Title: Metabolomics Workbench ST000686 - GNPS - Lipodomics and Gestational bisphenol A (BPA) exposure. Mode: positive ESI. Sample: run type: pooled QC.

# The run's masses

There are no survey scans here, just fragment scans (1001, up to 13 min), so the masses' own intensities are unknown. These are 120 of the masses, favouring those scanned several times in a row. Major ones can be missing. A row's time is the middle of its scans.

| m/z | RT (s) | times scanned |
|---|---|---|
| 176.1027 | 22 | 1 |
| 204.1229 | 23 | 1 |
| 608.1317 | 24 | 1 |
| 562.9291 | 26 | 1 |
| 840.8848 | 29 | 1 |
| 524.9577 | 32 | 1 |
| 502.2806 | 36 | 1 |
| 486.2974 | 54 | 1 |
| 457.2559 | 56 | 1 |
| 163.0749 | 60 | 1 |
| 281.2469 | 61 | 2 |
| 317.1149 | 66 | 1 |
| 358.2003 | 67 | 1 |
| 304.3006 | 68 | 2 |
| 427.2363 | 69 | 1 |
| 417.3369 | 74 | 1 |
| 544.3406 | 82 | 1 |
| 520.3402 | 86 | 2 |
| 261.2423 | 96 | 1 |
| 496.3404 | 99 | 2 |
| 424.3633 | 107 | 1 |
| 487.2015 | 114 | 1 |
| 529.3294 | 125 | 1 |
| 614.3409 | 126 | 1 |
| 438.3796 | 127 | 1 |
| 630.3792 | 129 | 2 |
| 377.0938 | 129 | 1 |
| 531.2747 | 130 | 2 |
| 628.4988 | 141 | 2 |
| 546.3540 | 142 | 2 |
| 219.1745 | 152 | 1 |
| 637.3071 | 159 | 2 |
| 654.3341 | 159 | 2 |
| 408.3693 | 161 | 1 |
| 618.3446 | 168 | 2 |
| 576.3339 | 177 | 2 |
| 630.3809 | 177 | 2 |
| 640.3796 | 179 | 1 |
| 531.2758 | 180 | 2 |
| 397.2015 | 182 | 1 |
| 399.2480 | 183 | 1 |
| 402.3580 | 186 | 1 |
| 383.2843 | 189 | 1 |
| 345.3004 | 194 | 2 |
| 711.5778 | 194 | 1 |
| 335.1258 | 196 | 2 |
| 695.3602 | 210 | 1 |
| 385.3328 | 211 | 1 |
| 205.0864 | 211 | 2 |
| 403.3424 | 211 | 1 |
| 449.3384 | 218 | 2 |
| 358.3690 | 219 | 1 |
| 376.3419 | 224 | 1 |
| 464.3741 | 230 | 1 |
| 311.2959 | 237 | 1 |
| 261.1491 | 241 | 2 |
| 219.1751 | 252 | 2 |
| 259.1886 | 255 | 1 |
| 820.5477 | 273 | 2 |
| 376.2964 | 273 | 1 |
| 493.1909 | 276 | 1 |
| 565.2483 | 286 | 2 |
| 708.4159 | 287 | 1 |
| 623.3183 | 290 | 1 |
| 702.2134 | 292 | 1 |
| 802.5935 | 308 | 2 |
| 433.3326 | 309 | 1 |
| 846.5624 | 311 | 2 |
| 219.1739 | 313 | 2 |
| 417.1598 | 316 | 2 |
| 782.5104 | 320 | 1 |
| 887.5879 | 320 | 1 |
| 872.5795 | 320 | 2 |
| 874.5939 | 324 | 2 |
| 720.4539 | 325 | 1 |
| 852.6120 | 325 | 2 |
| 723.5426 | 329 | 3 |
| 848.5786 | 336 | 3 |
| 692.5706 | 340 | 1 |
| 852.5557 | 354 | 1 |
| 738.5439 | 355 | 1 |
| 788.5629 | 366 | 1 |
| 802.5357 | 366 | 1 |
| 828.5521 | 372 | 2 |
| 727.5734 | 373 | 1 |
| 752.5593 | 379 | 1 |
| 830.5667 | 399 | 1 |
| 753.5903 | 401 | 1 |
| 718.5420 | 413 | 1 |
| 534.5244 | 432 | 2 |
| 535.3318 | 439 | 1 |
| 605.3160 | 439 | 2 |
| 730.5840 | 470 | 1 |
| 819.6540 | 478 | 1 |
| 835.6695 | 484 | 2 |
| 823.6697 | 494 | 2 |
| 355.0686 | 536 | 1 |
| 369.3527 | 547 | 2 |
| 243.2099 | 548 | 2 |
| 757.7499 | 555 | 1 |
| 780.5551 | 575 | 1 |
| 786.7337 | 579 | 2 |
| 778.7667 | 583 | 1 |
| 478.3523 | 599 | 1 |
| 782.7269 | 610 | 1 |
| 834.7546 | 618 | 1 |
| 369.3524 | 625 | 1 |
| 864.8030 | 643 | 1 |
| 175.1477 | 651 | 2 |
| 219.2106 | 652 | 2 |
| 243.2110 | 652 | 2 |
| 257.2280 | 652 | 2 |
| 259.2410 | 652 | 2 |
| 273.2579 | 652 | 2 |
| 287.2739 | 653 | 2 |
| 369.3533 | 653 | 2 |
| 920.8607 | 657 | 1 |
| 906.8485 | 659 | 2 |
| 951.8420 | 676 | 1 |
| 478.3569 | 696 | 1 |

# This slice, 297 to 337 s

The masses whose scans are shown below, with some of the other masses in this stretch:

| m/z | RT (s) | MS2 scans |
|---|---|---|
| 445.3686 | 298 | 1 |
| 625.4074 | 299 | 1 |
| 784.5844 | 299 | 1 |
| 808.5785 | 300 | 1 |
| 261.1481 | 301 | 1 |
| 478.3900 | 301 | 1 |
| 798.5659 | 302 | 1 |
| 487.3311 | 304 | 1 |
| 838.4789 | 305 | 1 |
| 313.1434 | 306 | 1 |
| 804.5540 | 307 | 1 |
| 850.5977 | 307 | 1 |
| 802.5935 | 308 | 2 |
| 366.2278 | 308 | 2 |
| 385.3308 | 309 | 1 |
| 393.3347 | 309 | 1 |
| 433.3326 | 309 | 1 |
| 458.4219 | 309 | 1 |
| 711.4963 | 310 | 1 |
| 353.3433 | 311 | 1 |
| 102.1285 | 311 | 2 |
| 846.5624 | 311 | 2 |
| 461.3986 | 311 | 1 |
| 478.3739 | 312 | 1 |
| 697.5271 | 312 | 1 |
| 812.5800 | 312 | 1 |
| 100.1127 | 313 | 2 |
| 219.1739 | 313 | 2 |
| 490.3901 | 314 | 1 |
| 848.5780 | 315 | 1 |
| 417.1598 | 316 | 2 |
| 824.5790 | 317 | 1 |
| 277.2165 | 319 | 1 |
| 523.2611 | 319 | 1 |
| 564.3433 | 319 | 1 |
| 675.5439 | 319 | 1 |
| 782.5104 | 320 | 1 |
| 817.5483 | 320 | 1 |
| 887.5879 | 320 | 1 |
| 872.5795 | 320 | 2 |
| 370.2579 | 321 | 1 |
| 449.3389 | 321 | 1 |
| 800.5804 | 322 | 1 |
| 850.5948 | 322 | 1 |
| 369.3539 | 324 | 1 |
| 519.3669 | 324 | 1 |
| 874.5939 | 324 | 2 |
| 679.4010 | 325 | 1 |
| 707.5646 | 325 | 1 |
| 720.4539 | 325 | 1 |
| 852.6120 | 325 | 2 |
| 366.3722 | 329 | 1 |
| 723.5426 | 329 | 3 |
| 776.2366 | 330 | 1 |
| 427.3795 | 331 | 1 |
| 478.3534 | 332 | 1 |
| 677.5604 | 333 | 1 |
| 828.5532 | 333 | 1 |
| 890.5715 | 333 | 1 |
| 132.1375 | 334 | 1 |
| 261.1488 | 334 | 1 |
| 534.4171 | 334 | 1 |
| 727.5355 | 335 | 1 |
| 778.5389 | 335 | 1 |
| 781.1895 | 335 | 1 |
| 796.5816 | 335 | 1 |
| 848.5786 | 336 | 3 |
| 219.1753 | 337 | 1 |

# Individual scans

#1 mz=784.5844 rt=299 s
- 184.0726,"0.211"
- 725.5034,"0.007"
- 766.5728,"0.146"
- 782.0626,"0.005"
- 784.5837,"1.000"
Ion C44H83NO8P+, likely [M+H]+ of C44H82NO8P; structure open. Estimated probability 0.82. Likely class: Glycerophospholipids.
Peak assignments:
- 784.5837 C44H83NO8P+ precursor
- 766.5728 C44H81NO7P+ loss of H2O
- 184.0726 C5H15NO4P+

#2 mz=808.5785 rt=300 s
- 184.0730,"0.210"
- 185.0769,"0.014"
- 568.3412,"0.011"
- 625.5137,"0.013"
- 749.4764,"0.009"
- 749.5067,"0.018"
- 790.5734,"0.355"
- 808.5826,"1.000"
Ion C46H83NO8P+, likely [M+H]+ of C46H82NO8P; structure open. Estimated probability 0.93. Likely class: Glycerophospholipids.
Peak assignments:
- 808.5826 C46H83NO8P+ precursor
- 790.5734 C46H81NO7P+ loss of H2O
- 749.5067 C43H74O8P+ loss of C3H9N
- 184.0730 C5H15NO4P+

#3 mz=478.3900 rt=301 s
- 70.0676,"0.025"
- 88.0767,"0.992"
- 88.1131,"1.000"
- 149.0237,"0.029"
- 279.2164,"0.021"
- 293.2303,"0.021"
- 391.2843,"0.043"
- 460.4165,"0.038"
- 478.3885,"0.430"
Best ion formula, uncertain: C29H52NO4+. Estimated probability 0.87.
Peak assignments:
- 478.3885 C29H52NO4+ precursor
- 391.2843 C24H39O4+ loss of C5H13N
- 88.1131 C5H14N+
- 88.0767 C4H10NO+

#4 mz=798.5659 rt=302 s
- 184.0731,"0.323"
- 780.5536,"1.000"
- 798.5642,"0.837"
Ion C44H81NO9P+, likely [M+H]+ of C44H80NO9P; structure open. Estimated probability 0.89. Likely class: Glycerophospholipids.
Peak assignments:
- 798.5642 C44H81NO9P+ precursor
- 780.5536 C44H79NO8P+ loss of H2O
- 184.0731 C5H15NO4P+

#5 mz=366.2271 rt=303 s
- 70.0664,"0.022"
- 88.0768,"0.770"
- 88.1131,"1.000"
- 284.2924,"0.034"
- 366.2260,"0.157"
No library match. Candidate ion formulas, none certain: C20H32NO5+ 0.61. If C20H32NO5+: fragments: 88.1131 C5H14N+, 88.0768 C4H10NO+.

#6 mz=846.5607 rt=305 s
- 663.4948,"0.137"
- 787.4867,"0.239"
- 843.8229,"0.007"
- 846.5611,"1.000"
Likely the lipid PC 38:5;O (C46H82NO9P, [M+Na]+). Estimated probability 0.87.
Peak assignments:
- 846.5611 C46H82NNaO9P+ precursor
- 787.4867 C43H73NaO9P+ loss of C3H9N

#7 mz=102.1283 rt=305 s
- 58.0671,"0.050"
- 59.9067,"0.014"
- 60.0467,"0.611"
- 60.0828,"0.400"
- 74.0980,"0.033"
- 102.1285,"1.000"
Best ion formula, uncertain: C6H16N+. Possibly formed in the source.

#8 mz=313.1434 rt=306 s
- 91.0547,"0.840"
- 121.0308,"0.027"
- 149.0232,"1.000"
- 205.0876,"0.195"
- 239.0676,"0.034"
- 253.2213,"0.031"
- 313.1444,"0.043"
[M+H]+ of C19H20O4; probably Benzyl butyl phthalate, CCCCOC(=O)c1ccccc1C(=O)OCc1ccccc1 or a near isomer. Estimated probability 0.90. Likely class: Benzene and substituted derivatives.
Peak assignments:
- 313.1444 C19H21O4+ precursor
- 149.0232 C8H5O3+
- 91.0547 C7H7+

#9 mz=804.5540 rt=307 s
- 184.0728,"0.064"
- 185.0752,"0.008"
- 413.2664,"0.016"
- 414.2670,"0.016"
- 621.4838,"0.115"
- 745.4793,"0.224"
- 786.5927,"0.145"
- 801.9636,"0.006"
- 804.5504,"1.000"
Best ion formula, uncertain: C44H80NNaO8P+. Estimated probability 0.69. Likely class: Glycerophospholipids.
Peak assignments:
- 804.5504 C44H80NNaO8P+ precursor
- 745.4793 C41H71NaO8P+ loss of C3H9N

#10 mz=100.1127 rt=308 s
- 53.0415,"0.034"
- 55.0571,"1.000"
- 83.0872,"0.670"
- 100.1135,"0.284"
The ion is C6H14N+. Some main peaks are unassigned, so the spectrum may be mixed.

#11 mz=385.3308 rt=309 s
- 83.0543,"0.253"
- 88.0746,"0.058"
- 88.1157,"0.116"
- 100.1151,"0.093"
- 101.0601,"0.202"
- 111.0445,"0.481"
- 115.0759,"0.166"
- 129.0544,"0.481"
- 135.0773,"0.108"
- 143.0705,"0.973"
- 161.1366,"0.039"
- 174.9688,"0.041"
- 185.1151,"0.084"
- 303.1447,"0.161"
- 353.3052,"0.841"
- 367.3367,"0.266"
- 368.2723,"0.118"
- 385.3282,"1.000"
Tentatively 6-O-hexadecyl 1-O-methyl hexanedioate, CCCCCCCCCCCCCCCCOC(=O)CCCCC(=O)OC or a related isomer (C23H44O4, [M+H]+). Estimated probability 0.67. Likely class: Fatty Acyls.
Peak assignments:
- 385.3282 C23H45O4+ precursor
- 353.3052 C22H41O3+ loss of CH4O
- 143.0705 C7H11O3+
- 129.0544 C6H9O3+
- 115.0759 C6H11O2+
- 111.0445 C6H7O2+
- 101.0601 C5H9O2+

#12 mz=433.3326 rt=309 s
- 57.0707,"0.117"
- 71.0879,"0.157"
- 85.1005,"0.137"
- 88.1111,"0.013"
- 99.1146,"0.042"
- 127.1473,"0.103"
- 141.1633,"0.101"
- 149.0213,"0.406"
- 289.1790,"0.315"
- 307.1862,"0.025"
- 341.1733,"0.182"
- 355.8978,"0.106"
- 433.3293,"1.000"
The ion is C27H45O4+. A better scan would help confirm this.

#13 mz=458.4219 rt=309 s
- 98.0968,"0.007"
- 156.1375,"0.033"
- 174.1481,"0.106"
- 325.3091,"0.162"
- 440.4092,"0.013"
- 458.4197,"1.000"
Ion C27H56NO4+, likely [M+H]+ of C27H55NO4; structure open. Estimated probability 0.94. Likely class: Fatty Acyls.
Candidates for C27H55NO4 [M+H]+, with the chance of each:
- CCCCCCCCCCCCCCCCCC(=O)OC(C)CN(CC(C)O)CC(C)O (in silico): 10%
- something else: 90%
Peak assignments:
- 458.4197 C27H56NO4+ precursor
- 440.4092 C27H54NO3+ loss of H2O
- 325.3091 C21H41O2+
- 174.1481 C9H20NO2+
- 156.1375 C9H18NO+
- 98.0968 C6H12N+

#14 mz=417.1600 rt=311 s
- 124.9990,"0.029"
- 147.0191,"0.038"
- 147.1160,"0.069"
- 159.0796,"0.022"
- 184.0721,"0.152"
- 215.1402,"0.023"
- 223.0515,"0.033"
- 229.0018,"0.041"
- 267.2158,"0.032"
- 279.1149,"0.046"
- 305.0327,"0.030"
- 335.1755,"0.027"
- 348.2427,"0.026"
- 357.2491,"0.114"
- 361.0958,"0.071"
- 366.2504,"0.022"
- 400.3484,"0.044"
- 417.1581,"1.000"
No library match. No confident formula. Precursor loses C4H8 to 361.0958.

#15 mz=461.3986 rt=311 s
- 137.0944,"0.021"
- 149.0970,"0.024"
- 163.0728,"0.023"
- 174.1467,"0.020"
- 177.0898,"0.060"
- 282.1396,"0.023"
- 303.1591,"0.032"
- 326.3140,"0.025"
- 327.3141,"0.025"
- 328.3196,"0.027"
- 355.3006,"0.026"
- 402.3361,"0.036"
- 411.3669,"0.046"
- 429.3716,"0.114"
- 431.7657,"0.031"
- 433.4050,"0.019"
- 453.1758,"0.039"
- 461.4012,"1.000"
Best ion formula, uncertain: C30H53O3+.

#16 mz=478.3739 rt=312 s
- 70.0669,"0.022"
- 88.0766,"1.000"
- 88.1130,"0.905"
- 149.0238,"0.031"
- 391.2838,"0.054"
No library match. Candidate ion formulas, none certain: C25H52NO7+ 0.60. By mass alone: 88.1130 C5H14N+, 88.0766 C4H10NO+.

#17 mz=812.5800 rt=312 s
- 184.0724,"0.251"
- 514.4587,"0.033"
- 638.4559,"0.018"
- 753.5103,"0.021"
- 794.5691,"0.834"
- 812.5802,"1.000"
Ion C45H83NO9P+, likely [M+H]+ of C45H82NO9P; structure open. Estimated probability 0.87. Likely class: Glycerophospholipids.
Peak assignments:
- 812.5802 C45H83NO9P+ precursor
- 794.5691 C45H81NO8P+ loss of H2O
- 184.0724 C5H15NO4P+

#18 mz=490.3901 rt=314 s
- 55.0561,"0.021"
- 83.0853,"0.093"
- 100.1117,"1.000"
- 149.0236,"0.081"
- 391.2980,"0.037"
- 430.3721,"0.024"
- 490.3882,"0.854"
Ion C30H52NO4+, likely [M+H]+ of C30H51NO4; structure open. Estimated probability 0.87.
Peak assignments:
- 490.3882 C30H52NO4+ precursor
- 149.0236 C8H5O3+
- 100.1117 C6H14N+
- 83.0853 C6H11+

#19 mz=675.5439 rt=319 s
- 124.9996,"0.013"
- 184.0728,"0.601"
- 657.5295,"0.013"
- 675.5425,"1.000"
Ion C37H76N2O6P+, likely [M+H]+ of C37H75N2O6P; structure open. Estimated probability 0.98. Likely class: Sphingolipids.
Peak assignments:
- 675.5425 C37H76N2O6P+ precursor
- 184.0728 C5H15NO4P+

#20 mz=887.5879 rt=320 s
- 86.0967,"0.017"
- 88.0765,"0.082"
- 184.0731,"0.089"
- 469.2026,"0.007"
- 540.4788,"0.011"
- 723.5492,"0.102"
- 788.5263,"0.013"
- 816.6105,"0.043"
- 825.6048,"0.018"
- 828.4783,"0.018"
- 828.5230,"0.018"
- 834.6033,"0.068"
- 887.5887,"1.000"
Best ion formula, uncertain: C48H85N2NaO9P+. Another ion of the same compound would help confirm this. Estimated probability 0.83.
Peak assignments:
- 887.5887 C48H85N2NaO9P+ precursor
- 834.6033 C48H85NO8P+ loss of NNaO
- 828.5230 C46H78NaO9P+•
- 788.5263 C45H75NO8P+
- 540.4788 C36H62NO2+
- 88.0765 C4H10NO+
- 86.0967 C5H12N+

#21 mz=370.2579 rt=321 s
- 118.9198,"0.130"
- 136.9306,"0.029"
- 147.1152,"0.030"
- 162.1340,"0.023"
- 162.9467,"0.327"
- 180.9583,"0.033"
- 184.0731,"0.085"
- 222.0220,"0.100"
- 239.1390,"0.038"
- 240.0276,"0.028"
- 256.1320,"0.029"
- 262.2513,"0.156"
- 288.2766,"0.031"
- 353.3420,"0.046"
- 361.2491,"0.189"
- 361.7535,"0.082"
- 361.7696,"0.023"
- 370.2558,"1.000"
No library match. No confident formula.

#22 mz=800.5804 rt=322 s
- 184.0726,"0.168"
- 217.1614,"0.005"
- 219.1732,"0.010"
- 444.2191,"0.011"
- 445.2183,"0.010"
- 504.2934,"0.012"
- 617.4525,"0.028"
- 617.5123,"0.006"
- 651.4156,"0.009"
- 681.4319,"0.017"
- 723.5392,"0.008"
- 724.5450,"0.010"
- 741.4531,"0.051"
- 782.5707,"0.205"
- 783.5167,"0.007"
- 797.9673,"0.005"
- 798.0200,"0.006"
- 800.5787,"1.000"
A weak lead: PC 36:3;O, C44H82NO9P, [M+H]+. Estimated probability 0.56.
Peak assignments:
- 800.5787 C44H83NO9P+ precursor
- 782.5707 C44H81NO8P+ loss of H2O
- 724.5450 C38H79NO9P+ loss of C6H4
- 617.4525 C34H66O7P+
- 219.1732 C15H23O+
- 184.0726 C5H15NO4P+

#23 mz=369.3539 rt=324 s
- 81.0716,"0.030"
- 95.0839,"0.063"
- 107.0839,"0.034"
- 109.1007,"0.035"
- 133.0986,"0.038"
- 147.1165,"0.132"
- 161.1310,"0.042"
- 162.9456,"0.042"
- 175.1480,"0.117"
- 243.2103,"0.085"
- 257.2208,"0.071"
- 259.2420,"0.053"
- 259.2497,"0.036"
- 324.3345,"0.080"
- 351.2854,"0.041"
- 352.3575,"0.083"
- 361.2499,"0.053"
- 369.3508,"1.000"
Best ion formula, uncertain: C27H45+. Possibly formed in the source.

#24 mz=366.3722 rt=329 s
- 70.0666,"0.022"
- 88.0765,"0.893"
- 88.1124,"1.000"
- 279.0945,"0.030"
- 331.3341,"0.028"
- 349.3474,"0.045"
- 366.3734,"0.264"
Tentatively N-pentylnonadec-9-enamide, CCCCCCCCCC=CCCCCCCCC(=O)NCCCCC or a related isomer (C24H47NO, [M+H]+). Estimated probability 0.51.
Candidates for C24H47NO [M+H]+, with the chance of each:
- N-pentylnonadec-9-enamide, CCCCCCCCCC=CCCCCCCCC(=O)NCCCCC: 15%
- something else: 85%
Peak assignments:
- 366.3734 C24H48NO+ precursor
- 349.3474 C24H45O+ loss of NH3
- 88.1124 C5H14N+
- 88.0765 C4H10NO+

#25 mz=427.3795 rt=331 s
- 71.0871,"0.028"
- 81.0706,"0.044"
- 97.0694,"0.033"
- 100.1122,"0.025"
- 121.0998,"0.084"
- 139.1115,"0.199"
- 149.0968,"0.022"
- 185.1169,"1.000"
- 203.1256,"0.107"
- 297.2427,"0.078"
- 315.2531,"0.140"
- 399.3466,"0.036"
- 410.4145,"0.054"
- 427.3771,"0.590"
Ion C26H51O4+, likely [M+H]+ of C26H50O4; structure open. Estimated probability 0.99. Likely class: Fatty Acyls.
Peak assignments:
- 427.3771 C26H51O4+ precursor
- 315.2531 C18H35O4+
- 297.2427 C18H33O3+
- 185.1169 C10H17O3+
- 139.1115 C9H15O+
- 121.0998 C9H13+
- 81.0706 C6H9+

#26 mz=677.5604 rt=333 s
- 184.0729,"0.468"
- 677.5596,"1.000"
Likely the lipid SM 32:0;O2 (C37H77N2O6P, [M+H]+). Estimated probability 0.83.
Peak assignments:
- 677.5596 C37H78N2O6P+ precursor
- 184.0729 C5H15NO4P+

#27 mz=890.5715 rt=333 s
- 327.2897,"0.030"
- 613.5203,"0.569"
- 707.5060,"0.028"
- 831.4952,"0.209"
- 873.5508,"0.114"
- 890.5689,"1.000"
PI 37:4, C46H81O13P, [M+NH4]+; phosphatidylinositol by its class-specific fragments.
Peak assignments:
- 890.5689 C46H85NO13P+ precursor
- 873.5508 C46H82O13P+ loss of NH3
- 831.4952 C43H76O13P+ loss of C3H9N
- 707.5060 C41H71O9+
- 613.5203 C40H69O4+
- 327.2897 C20H39O3+

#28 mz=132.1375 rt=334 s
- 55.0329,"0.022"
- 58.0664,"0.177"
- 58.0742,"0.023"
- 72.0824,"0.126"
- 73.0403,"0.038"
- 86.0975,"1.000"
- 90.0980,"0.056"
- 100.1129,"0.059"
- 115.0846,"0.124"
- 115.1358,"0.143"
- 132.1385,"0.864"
Ion C7H18NO+, likely [M+H]+ of C7H17NO; structure open. Estimated probability 0.91. Likely class: Organonitrogen compounds.
Peak assignments:
- 132.1385 C7H18NO+ precursor
- 100.1129 C6H14N+ loss of CH4O
- 86.0975 C5H12N+ loss of C2H6O

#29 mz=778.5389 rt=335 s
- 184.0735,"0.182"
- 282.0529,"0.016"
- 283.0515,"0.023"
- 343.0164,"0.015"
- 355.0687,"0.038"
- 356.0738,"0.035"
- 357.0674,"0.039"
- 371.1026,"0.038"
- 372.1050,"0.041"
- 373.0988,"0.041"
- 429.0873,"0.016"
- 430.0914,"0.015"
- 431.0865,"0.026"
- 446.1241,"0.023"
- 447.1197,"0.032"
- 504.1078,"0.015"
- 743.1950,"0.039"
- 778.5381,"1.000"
Fragments are those of a phosphatidylcholine. Mass fits PC 36:6, C44H76NO8P, as [M+H]+. Sum composition; the individual chains are not resolved.
Peak assignments:
- 778.5381 C44H77NO8P+ precursor
- 371.1026 C20H20O5P+
- 283.0515 C16H12O3P+
- 184.0735 C5H15NO4P+

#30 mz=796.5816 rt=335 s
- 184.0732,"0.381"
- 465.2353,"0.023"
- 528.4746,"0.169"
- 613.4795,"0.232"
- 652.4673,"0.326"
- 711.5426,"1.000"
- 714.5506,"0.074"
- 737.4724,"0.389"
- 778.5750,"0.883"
The ion is C45H83NO8P+. Estimated probability 0.92. Likely class: Glycerophospholipids.
Peak assignments:
- 778.5750 C45H81NO7P+ loss of H2O
- 652.4673 C37H67NO6P+
- 528.4746 C35H62NO2+
- 184.0732 C5H15NO4P+

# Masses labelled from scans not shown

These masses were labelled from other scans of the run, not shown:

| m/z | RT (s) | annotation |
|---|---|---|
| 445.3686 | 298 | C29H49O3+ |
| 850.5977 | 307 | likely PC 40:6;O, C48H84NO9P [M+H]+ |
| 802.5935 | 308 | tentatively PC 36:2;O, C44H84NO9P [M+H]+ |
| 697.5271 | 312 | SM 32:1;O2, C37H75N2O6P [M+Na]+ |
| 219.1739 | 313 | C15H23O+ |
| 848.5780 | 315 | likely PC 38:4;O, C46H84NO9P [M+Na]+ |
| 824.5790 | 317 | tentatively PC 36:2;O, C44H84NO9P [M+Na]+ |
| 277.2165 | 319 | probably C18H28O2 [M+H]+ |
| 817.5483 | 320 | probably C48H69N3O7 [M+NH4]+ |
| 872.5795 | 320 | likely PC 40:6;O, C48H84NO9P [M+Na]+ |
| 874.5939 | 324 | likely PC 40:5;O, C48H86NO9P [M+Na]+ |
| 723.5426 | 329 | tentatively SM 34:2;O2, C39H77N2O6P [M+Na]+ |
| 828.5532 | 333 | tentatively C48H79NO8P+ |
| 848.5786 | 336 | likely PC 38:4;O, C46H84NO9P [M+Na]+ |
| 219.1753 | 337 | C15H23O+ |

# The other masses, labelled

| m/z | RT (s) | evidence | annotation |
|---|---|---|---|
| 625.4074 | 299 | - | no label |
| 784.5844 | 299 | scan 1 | probably C44H82NO8P [M+H]+ |
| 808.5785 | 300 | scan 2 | probably C46H82NO8P [M+H]+ |
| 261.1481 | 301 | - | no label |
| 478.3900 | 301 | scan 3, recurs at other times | tentatively C29H52NO4+ (perhaps background, or a peak's tail) |
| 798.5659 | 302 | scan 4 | probably C44H80NO9P [M+H]+ |
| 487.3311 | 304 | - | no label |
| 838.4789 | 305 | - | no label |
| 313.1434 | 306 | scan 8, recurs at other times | likely Benzyl butyl phthalate or an isomer, C19H20O4 [M+H]+, usually a lab contaminant (perhaps background, or a peak's tail) |
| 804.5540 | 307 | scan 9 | tentatively C44H80NNaO8P+ |
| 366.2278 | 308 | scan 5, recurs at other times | no label (perhaps background, or a peak's tail) |
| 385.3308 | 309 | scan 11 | tentatively 6-O-hexadecyl 1-O-methyl hexanedioate or an isomer, C23H44O4 [M+H]+, usually a lab contaminant |
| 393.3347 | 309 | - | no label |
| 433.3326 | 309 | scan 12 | probably C27H45O4+ |
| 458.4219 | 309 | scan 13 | probably C27H55NO4 [M+H]+ |
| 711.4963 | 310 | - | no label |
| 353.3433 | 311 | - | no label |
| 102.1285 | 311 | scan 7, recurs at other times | tentatively C6H16N+ (perhaps background, or a peak's tail) |
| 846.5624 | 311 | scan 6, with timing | likely PC 38:5;O, C46H82NO9P [M+Na]+, though it may just be [M+2Na-H]+ of the molecule that gives 802.5935 (tentatively PC 36:2;O) |
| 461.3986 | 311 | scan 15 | tentatively C30H53O3+ |
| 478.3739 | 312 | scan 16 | no label |
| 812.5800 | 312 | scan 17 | probably C45H82NO9P [M+H]+ |
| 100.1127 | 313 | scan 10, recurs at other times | probably C6H14N+ (the spectrum may be mixed) (perhaps background, or a peak's tail) |
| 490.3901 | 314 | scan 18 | probably C30H51NO4 [M+H]+ |
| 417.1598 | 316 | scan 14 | no label |
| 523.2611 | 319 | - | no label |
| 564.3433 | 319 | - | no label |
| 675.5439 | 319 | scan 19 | probably C37H75N2O6P [M+H]+ |
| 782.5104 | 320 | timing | probably [M+H-H2O]+ of the molecule that gives 817.5483 (C48H69N3O7) |
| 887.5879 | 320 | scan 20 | tentatively C48H85N2NaO9P+ |
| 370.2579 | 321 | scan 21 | no label |
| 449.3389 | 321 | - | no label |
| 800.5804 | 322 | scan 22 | tentatively PC 36:3;O, C44H82NO9P [M+H]+ |
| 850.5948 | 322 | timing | probably [M+H]+ of the molecule that gives 872.5795 (likely PC 40:6;O) |
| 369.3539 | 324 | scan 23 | tentatively C27H45+ |
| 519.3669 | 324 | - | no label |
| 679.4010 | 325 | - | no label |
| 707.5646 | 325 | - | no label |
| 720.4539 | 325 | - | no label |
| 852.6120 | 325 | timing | probably [M+H]+ of the molecule that gives 874.5939 (likely PC 40:5;O) |
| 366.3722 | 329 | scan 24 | tentatively N-pentylnonadec-9-enamide or an isomer, C24H47NO [M+H]+ |
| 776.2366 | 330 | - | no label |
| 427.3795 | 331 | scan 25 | probably C26H50O4 [M+H]+ |
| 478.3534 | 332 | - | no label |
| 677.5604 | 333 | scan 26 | likely SM 32:0;O2, C37H77N2O6P [M+H]+ |
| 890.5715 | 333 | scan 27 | PI 37:4, C46H81O13P [M+NH4]+ |
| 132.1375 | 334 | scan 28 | probably C7H17NO [M+H]+ |
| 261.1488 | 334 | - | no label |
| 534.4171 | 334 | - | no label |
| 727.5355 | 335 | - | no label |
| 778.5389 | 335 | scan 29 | PC 36:6, C44H76NO8P [M+H]+ |
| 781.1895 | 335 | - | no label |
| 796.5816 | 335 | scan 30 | C45H83NO8P+ |

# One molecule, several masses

- At 320 s, 2 masses probably come from one molecule, C48H69N3O7: 817.5483 [M+NH4]+ and 782.5104 [M+H-H2O]+.
- At 320 s, 2 masses probably come from one molecule, likely PC 40:6;O (C48H84NO9P): 872.5795 [M+Na]+ and 850.5948 [M+H]+.
- At 324 s, 2 masses probably come from one molecule, likely PC 40:5;O (C48H86NO9P): 874.5939 [M+Na]+ and 852.6120 [M+H]+.